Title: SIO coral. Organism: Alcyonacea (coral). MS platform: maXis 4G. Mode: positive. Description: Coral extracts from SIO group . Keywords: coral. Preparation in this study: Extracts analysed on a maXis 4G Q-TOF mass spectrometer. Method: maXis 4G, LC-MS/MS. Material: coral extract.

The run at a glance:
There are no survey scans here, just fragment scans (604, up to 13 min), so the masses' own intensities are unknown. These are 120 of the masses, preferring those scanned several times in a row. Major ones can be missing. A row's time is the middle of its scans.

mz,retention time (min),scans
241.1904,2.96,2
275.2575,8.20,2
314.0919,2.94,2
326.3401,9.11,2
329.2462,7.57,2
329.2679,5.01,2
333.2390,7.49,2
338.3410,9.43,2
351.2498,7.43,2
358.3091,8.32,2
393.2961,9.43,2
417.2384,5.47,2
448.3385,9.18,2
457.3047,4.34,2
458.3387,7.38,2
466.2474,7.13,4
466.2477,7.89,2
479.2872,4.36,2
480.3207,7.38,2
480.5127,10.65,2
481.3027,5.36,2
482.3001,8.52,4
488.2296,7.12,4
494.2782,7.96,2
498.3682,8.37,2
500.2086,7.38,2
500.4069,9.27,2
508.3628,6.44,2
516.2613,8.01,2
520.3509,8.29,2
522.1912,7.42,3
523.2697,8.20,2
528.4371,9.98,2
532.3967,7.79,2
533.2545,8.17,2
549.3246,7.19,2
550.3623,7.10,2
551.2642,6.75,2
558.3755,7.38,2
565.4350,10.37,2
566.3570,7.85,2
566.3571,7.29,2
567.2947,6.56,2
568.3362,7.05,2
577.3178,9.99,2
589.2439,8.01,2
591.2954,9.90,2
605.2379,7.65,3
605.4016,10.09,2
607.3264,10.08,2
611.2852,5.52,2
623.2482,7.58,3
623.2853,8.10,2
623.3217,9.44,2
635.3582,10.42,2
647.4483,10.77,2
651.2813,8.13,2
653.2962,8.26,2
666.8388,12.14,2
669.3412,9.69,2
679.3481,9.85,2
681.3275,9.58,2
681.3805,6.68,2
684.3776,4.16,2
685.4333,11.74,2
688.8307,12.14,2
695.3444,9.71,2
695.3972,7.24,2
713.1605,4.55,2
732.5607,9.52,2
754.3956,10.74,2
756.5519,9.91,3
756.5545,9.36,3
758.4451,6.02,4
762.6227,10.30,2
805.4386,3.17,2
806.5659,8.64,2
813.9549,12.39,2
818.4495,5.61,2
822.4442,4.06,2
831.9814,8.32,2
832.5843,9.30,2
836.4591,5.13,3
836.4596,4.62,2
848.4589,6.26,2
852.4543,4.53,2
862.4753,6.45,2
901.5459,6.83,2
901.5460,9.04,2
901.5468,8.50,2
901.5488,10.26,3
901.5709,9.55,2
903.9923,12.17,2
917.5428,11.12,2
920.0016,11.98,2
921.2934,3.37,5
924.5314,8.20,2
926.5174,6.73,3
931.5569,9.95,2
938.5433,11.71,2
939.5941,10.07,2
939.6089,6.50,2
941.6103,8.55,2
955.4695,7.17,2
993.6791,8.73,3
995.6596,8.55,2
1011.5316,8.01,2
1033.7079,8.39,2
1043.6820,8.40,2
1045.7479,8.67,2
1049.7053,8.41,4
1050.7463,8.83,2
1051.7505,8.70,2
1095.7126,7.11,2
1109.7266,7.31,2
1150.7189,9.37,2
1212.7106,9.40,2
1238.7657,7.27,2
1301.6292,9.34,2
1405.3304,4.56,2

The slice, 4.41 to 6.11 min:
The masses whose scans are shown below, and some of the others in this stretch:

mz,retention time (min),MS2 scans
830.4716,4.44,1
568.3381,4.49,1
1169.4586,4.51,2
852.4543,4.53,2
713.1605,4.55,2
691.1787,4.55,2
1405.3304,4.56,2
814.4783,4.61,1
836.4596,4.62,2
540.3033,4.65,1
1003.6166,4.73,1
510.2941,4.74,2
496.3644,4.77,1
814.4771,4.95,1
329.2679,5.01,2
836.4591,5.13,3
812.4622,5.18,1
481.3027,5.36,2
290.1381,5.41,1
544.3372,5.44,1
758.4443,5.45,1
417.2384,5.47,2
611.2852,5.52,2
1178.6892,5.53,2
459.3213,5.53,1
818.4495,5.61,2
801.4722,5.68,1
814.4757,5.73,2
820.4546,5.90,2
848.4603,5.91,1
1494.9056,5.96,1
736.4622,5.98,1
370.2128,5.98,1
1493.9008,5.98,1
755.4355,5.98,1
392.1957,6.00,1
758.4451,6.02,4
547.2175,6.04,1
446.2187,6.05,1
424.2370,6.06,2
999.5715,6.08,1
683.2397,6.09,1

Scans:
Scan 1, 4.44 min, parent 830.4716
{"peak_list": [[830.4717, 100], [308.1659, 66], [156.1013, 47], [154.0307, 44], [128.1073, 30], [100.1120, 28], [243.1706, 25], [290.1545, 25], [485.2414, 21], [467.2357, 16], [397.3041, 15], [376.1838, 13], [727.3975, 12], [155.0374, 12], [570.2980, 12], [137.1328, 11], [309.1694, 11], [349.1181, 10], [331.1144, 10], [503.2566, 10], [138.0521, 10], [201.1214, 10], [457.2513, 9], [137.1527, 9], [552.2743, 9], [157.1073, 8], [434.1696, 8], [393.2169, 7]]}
Ion C43H68N5O9S+, likely [M+H]+ of C43H67N5O9S; structure open. Likely class: Peptidomimetics. A better scan would help confirm this.
Fragment ions:
- 100.1120: C6H14N+
- 128.1073: C7H14NO+
- 137.1328: C10H17+
- 154.0307: C7H8NOS+
- 156.1013: C8H14NO2+
- 243.1706: C12H23N2O3+
- 308.1659: C17H26NO2S+
- 397.3041: C22H41N2O4+
- 485.2414: C22H37N4O6S+
- 503.2566: C27H39N2O5S+
- 570.2980: C31H44N3O5S+
- 727.3975: C40H59N2O8S+
- 830.4717: precursor

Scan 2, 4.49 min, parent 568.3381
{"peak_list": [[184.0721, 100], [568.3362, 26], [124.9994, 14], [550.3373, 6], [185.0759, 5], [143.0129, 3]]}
Probably LPC 22:6, C30H50NO7P, as [M+H]+.
Fragment ions:
- 124.9994: C2H6O4P+
- 184.0721: C5H15NO4P+
- 568.3362: precursor

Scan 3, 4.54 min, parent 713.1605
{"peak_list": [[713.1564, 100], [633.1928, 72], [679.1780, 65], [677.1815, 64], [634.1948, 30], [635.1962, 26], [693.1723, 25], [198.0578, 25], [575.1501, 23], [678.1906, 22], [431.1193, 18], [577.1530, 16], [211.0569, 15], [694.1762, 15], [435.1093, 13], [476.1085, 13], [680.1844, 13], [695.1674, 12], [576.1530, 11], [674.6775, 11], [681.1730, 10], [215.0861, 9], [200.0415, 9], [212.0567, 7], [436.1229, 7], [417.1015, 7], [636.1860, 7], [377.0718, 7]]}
Ion C29H40Cl2N4NaO7S2+, likely [M+Na]+ of C29H40Cl2N4O7S2; structure open. This ion alone may not settle the call.
Fragment ions:
- 198.0578: C9H12NO2S+
- 633.1928: C28H39ClN4NaO5S2+ (CHClO2 lost)
- 635.1962: C28H38Cl2N4NaO7+ (CH2S2 lost)
- 677.1815: C29H39ClN4NaO7S2+ (HCl lost)
- 678.1906: C29H40ClN4NaO7S2+•
- 713.1564: precursor

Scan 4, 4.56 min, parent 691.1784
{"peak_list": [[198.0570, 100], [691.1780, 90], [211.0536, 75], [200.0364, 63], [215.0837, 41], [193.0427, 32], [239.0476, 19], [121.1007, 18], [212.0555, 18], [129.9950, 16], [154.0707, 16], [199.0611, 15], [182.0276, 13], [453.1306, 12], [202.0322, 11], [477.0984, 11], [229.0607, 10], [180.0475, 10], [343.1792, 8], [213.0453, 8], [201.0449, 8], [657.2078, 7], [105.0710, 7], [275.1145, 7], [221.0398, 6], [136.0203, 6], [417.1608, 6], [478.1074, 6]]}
Appears at about the same time as scan 3, and the two masses fit one molecule, C29H40Cl2N4O7S2, as [M+Na]+ there and [M+H]+ here. The ion is then C29H41Cl2N4O7S2+.
Fragment ions:
- 121.1007: C9H13+
- 129.9950: C4H4NO2S+
- 136.0203: C7H6NS+
- 154.0707: C4H12NO5+
- 180.0475: C9H10NOS+
- 193.0427: C9H9N2OS+
- 198.0570: C9H12NO2S+
- 200.0364: C8H10NO3S+
- 202.0322: C11H8NOS+
- 275.1145: C12H20ClN2O3+
- 691.1780: precursor
Candidates for C29H40Cl2N4O7S2 [M+H]+, with the chance of each:
- 0.16 Lyngbyabellin A, CCC(C)C1N=C(O)CN=C(O)c2csc(n2)C(C(C)(C)O)OC(=O)C(C)(C)C(CCCC(C)(Cl)Cl)OC(=O)c2csc1n2
- 0.84 not listed

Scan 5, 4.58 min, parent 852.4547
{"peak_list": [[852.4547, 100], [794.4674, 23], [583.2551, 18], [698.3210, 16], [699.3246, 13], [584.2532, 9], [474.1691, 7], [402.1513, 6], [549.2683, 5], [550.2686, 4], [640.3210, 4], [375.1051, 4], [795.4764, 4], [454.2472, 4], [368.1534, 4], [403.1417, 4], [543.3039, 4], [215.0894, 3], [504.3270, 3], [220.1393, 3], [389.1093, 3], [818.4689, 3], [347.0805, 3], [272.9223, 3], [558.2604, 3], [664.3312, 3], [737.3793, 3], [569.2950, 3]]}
Elutes with scan 1, and together they fit one molecule, C43H67N5O9S, as [M+H]+ there and [M+Na]+ here. That would make the ion C43H67N5NaO9S+.
Fragment ions:
- 220.1393: C7H18N5O3+
- 699.3246: C35H52N2NaO9S+
- 818.4689: C43H65N5NaO9+ (H2S lost)
- 852.4547: precursor

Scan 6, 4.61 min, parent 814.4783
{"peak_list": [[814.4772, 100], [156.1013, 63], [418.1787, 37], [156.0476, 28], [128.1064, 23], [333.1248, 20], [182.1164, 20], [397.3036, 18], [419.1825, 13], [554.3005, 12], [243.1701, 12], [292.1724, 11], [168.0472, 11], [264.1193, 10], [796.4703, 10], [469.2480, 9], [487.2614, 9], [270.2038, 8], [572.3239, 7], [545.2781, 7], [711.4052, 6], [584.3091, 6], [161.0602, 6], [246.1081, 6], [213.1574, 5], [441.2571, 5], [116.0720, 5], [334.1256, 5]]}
[M+H]+ of C43H67N5O8S; a weak lead is Apratoxin S7, CCC(C)C1C(=O)N2CCCC2C(=O)OC(C(C)(C)C)CC(C)CC(O)CC2=NC(CCC(=O)NC(Cc3ccc(OC)cc3)C(=O)N(C)C(C)C(=O)N1C)CS2 or something close to it. Likely class: Peptidomimetics.
Fragment ions:
- 128.1064: C7H14NO+
- 156.0476: C7H10NOS+
- 156.1013: C8H14NO2+
- 168.0472: C8H10NOS+
- 182.1164: C10H16NO2+
- 243.1701: C12H23N2O3+
- 246.1081: C9H16N3O5+
- 292.1724: C17H26NOS+
- 397.3036: C22H41N2O4+
- 487.2614: C27H39N2O4S+
- 545.2781: C28H41N4O5S+
- 711.4052: C40H59N2O7S+
- 814.4772: precursor
Candidates for C43H67N5O8S [M+H]+, with the chance of each:
- 0.26 Apratoxin S7, CCC(C)C1C(=O)N2CCCC2C(=O)OC(C(C)(C)C)CC(C)CC(O)CC2=NC(CCC(=O)NC(Cc3ccc(OC)cc3)C(=O)N(C)C(C)C(=O)N1C)CS2
- 0.74 not listed

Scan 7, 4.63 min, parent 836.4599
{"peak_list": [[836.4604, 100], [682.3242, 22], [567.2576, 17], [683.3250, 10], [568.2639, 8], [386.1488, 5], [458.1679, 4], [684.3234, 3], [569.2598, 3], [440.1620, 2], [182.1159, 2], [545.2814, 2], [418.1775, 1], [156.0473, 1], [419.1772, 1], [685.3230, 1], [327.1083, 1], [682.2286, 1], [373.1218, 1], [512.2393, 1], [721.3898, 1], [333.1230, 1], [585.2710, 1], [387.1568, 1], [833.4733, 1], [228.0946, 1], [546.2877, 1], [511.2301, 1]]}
Elutes with scan 6, and together they fit one molecule, C43H67N5O8S, as [M+H]+ there and [M+Na]+ here. The ion is then C43H67N5NaO8S+.
Fragment ions:
- 156.0473: C7H10NOS+
- 182.1159: C8H14N4O+•
- 567.2576: C28H40N4NaO5S+
- 684.3234: C34H51N3NaO8S+
- 836.4604: precursor

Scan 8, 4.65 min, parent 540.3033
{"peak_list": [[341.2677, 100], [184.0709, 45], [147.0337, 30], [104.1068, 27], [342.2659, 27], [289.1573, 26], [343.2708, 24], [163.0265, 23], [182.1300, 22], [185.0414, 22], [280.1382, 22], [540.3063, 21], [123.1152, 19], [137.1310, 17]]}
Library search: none. Formula candidates: C26H48NNaO7P+, score 0.42. Low-mass fragments fit 104.1068 C5H14NO+. Possible markers: 104.1068 (choline).

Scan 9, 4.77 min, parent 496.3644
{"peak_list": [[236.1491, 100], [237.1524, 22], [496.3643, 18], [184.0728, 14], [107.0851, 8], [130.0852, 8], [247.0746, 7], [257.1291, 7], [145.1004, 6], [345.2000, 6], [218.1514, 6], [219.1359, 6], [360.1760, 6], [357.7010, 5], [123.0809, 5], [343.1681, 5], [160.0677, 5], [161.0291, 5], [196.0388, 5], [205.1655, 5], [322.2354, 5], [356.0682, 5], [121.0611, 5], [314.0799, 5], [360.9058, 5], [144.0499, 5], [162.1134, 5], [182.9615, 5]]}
[M+H]+ of LDGTS 18:3, C28H49NO6 (rule-based lipid annotation).
Fragment ions:
- 107.0851: C8H11+
- 123.0809: C8H11O+
- 130.0852: C6H12NO2+
- 145.1004: C11H13+
- 236.1491: C10H22NO5+
- 322.2354: C19H32NO3+
- 496.3643: precursor

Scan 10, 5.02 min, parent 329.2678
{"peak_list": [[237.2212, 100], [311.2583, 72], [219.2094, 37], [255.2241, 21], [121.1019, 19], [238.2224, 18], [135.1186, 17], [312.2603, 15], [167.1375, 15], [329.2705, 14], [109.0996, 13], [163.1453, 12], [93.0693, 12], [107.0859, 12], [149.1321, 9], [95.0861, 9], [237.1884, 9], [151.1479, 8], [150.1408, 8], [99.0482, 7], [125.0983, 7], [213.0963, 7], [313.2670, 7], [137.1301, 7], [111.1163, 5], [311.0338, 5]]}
Tentative composition C19H37O4+. The call may need more than this one scan.
Fragment ions:
- 93.0693: C7H9+
- 95.0861: C7H11+
- 107.0859: C8H11+
- 111.1163: C8H15+
- 149.1321: C11H17+
- 151.1479: C11H19+
- 219.2094: C16H27+
- 237.2212: C16H29O+ (C3H8O3 lost)
- 311.2583: C19H35O3+ (H2O lost)
- 329.2705: precursor

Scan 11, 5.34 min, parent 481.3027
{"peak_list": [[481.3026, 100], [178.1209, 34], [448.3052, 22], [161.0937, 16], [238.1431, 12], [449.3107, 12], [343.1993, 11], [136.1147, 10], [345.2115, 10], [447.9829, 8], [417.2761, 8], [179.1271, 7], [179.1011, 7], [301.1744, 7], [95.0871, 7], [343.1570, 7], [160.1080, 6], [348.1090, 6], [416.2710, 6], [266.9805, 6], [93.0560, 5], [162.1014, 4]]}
The ion is C27H42N2NaO4+. This ion alone may not settle the call.

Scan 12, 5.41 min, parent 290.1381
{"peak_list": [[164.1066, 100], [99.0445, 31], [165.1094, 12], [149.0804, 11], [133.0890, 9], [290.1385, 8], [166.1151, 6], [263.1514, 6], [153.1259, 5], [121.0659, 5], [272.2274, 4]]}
Tentative composition C16H20NO4+.
Fragment ions:
- 99.0445: C5H7O2+
- 149.0804: C6H13O4+
- 164.1066: C10H14NO+
- 290.1385: precursor

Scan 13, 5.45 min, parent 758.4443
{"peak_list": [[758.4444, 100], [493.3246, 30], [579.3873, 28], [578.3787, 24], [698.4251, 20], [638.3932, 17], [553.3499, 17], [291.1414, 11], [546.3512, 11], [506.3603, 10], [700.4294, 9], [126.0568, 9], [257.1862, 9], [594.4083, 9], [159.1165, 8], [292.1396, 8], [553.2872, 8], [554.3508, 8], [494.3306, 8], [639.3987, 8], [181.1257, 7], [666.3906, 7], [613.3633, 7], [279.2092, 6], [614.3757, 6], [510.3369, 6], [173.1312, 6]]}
Tentative composition C40H65NNaO11+. This ion alone may not settle the call.
Fragment ions:
- 159.1165: C12H15+
- 173.1312: C13H17+
- 257.1862: C16H26NaO+
- 279.2092: C21H27+
- 292.1396: C12H22NO7+
- 493.3246: C30H46NaO4+
- 510.3369: C26H49NNaO7+
- 553.2872: C28H43NO10+•
- 578.3787: C34H53NNaO5+
- 614.3757: C34H55NaO8+•
- 666.3906: C34H59NaO11+•
- 758.4444: precursor

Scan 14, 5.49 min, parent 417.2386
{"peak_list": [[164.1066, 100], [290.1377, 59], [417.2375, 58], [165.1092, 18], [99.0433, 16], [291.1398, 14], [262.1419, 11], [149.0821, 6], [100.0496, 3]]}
Tentative composition C23H33N2O5+.
Fragment ions:
- 99.0433: C5H7O2+
- 164.1066: C10H14NO+
- 262.1419: C15H20NO3+
- 290.1377: C16H20NO4+
- 417.2375: precursor

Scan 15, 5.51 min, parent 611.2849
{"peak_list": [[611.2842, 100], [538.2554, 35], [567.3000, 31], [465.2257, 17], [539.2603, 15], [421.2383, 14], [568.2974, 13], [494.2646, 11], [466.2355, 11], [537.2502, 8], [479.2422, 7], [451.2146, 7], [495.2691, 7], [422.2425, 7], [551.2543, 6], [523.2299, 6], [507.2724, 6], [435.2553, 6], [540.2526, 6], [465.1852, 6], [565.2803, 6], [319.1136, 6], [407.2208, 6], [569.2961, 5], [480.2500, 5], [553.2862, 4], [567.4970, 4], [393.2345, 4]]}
Ion C35H39N4O6+, likely [M+H]+ of C35H38N4O6; structure open. Likely class: Tetrapyrroles and derivatives.
Fragment ions:
- 319.1136: C15H17N3O5+•
- 421.2383: C28H29N4+
- 451.2146: C33H27N2+
- 466.2355: C31H32NO3+
- 479.2422: C30H31N4O2+
- 523.2299: C31H31N4O4+ (C4H8O2 lost)
- 537.2502: C32H33N4O4+ (C3H6O2 lost)
- 538.2554: C34H36NO5+ (CH3N3O lost)
- 540.2526: C35H32N4O2+•
- 551.2543: C34H35N2O5+ (CH4N2O lost)
- 565.2803: C34H37N4O4+ (CH2O2 lost)
- 611.2842: precursor

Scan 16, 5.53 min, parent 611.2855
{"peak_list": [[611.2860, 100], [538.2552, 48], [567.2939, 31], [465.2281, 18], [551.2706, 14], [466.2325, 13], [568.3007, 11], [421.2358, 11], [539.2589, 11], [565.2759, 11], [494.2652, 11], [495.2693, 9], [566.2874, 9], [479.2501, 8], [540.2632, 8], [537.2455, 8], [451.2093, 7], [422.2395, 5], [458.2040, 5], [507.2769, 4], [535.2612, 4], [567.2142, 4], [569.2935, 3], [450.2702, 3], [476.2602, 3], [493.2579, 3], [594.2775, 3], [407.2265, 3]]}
Ion C35H39N4O6+, likely [M+H]+ of C35H38N4O6; structure open. Likely class: Tetrapyrroles and derivatives.
Fragment ions:
- 407.2265: C20H31N4O5+
- 458.2040: C27H28N3O4+
- 465.2281: C29H29N4O2+
- 466.2325: C26H32N3O5+
- 479.2501: C28H35N2O5+
- 537.2455: C32H33N4O4+ (C3H6O2 lost)
- 538.2552: C34H36NO5+ (CH3N3O lost)
- 566.2874: C34H38N4O4+•
- 567.2939: C34H39N4O4+ (CO2 lost)
- 611.2860: precursor

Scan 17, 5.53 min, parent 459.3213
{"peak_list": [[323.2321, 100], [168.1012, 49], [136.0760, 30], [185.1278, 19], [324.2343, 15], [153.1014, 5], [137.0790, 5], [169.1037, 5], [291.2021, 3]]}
Ion C27H43N2O4+, likely [M+H]+ of C27H42N2O4; structure open. Likely class: Carboxylic acids and derivatives.
Fragment ions:
- 136.0760: C8H10NO+
- 153.1014: C8H13N2O+
- 168.1012: C9H14NO2+
- 185.1278: C9H17N2O2+
- 323.2321: C18H31N2O3+
Candidates for C27H42N2O4 [M+H]+, with the chance of each:
- 0.45 C#CCCCCC(C)C(=O)NCCCCC1C(OC)=CC(=O)N1C(=O)C(C)CCCCC=C
- 0.55 not listed

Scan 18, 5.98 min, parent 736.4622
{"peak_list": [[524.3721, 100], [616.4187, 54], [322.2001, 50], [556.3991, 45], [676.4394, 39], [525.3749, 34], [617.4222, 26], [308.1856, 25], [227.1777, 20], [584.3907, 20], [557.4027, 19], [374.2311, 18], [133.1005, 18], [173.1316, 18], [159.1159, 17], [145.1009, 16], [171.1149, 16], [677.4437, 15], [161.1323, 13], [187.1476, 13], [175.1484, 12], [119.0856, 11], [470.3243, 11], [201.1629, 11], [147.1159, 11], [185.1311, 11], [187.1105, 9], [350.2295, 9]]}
Tentative composition C40H66NO11+.
Fragment ions:
- 119.0856: C9H11+
- 133.1005: C10H13+
- 145.1009: C11H13+
- 147.1159: C11H15+
- 159.1159: C12H15+
- 161.1323: C12H17+
- 173.1316: C13H17+
- 175.1484: C13H19+
- 185.1311: C14H17+
- 187.1105: C13H15O+
- 187.1476: C14H19+
- 201.1629: C15H21+
- 227.1777: C17H23+
- 308.1856: C17H26NO4+
- 322.2001: C18H28NO4+
- 374.2311: C22H32NO4+
- 470.3243: C29H44NO4+
- 524.3721: C33H50NO4+
- 556.3991: C34H54NO5+
- 584.3907: C35H54NO6+
- 616.4187: C36H58NO7+
- 676.4394: C38H62NO9+ (C2H4O2 lost)

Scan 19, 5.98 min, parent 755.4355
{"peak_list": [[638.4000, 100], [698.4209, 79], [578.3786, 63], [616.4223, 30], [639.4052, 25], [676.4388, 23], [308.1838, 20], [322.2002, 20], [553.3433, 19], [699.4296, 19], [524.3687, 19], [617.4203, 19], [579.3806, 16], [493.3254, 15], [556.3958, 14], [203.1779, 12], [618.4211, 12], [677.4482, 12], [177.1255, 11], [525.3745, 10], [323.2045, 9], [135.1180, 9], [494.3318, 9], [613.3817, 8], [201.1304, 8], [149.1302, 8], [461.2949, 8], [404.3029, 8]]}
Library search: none. No confident formula.

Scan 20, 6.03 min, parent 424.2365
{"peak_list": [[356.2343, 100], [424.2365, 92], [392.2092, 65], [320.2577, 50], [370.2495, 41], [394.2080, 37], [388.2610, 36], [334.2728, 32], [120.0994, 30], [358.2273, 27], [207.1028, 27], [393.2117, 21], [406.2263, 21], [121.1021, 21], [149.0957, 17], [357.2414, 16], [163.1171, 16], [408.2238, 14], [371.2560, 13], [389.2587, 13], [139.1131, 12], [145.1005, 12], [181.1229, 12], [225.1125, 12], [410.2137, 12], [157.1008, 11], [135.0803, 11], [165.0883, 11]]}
[M+H]+ of C21H39Cl2NO3; a weak lead is Columbamide C, COCC(CO)N(C)C(=O)CCC=CCCCCC(Cl)CCCCCCCl or something close to it.
Fragment ions:
- 135.0803: C9H11O+
- 145.1005: C11H13+
- 149.0957: C10H13O+
- 157.1008: C12H13+
- 356.2343: C20H35ClNO2+
- 370.2495: C21H37ClNO2+
- 388.2610: C21H39ClNO3+ (HCl lost)
- 392.2092: C20H36Cl2NO2+ (CH4O lost)
- 406.2263: C21H38Cl2NO2+ (H2O lost)
- 424.2365: precursor
Candidates for C21H39Cl2NO3 [M+H]+, with the chance of each:
- 0.35 Columbamide C, COCC(CO)N(C)C(=O)CCC=CCCCCC(Cl)CCCCCCCl
- 0.65 not listed

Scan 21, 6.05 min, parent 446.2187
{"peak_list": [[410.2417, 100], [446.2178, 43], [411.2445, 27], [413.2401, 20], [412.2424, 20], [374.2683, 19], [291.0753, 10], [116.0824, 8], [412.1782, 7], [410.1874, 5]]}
Appears at about the same time as scan 20, and together they fit one molecule, C21H39Cl2NO3, as [M+H]+ there and [M+Na]+ here. Likely Columbamide C, COCC(CO)N(C)C(=O)CCC=CCCCCC(Cl)CCCCCCCl or a close isomer (C21H39Cl2NO3, [M+Na]+). This ion alone may not settle the call.
Fragment ions:
- 410.2417: C21H38ClNNaO3+ (HCl lost)
- 446.2178: precursor

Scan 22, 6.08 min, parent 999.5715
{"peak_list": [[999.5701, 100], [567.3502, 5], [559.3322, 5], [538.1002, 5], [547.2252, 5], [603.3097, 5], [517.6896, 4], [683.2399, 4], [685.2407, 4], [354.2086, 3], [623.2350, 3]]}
Ion C52H80N8NaO8S+, likely [M+Na]+ of C52H80N8O8S; structure open. Likely class: Peptidomimetics. This ion alone may not settle the call.
Fragment ions:
- 683.2399: C36H40N2NaO8S+
- 685.2407: C33H38N6NaO7S+
- 999.5701: precursor

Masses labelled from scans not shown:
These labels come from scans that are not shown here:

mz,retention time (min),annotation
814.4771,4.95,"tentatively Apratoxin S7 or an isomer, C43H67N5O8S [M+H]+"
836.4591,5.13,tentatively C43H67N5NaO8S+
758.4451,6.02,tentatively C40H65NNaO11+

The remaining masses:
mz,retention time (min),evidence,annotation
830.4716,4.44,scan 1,probably C43H67N5O9S [M+H]+
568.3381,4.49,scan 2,"likely LPC 22:6, C30H50NO7P [M+H]+"
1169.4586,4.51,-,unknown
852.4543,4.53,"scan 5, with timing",probably [M+Na]+ of the molecule that gives 830.4716 (C43H67N5O9S)
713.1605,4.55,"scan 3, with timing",probably [M+Na]+ of the molecule that gives 691.1787 (C29H40Cl2N4O7S2)
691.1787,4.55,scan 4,probably C29H40Cl2N4O7S2 [M+H]+
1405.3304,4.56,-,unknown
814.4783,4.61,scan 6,"tentatively Apratoxin S7 or an isomer, C43H67N5O8S [M+H]+"
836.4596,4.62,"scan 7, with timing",probably [M+Na]+ of the molecule that gives 814.4783 (tentatively Apratoxin S7 or an isomer)
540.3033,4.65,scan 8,unknown
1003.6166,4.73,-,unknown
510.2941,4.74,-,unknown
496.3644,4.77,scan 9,"LDGTS 18:3, C28H49NO6 [M+H]+"
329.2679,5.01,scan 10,tentatively C19H37O4+
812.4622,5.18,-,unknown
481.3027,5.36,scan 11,probably C27H42N2NaO4+
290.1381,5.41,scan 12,tentatively C16H20NO4+
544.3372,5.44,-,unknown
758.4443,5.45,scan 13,tentatively C40H65NNaO11+
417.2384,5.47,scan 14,tentatively C23H33N2O5+
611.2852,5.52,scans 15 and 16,probably C35H38N4O6 [M+H]+
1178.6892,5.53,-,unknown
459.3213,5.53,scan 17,probably C27H42N2O4 [M+H]+
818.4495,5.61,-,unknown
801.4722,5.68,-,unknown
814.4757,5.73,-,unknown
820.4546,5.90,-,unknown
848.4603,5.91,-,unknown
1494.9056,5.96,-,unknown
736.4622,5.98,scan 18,tentatively C40H66NO11+
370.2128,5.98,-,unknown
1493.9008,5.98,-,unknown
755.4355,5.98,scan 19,unknown
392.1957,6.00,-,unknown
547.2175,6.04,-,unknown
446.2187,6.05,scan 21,"likely Columbamide C or an isomer, C21H39Cl2NO3 [M+Na]+"
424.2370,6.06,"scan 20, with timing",probably [M+H]+ of the molecule that gives 446.2187 (likely Columbamide C or an isomer)
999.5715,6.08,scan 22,probably C52H80N8O8S [M+Na]+
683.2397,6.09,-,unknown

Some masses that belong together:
- At 4.44 min, 2 masses probably come from one molecule, C43H67N5O9S: 830.4716 [M+H]+ and 852.4543 [M+Na]+.
- At 4.55 min, 2 masses probably come from one molecule, C29H40Cl2N4O7S2: 691.1787 [M+H]+ and 713.1605 [M+Na]+.
- At 4.61 min, 2 masses probably come from one molecule, tentatively Apratoxin S7 or an isomer (C43H67N5O8S): 814.4783 [M+H]+ and 836.4596 [M+Na]+.
- At 6.05 min, 2 masses probably come from one molecule, likely Columbamide C or an isomer (C21H39Cl2NO3): 446.2187 [M+Na]+ and 424.2370 [M+H]+.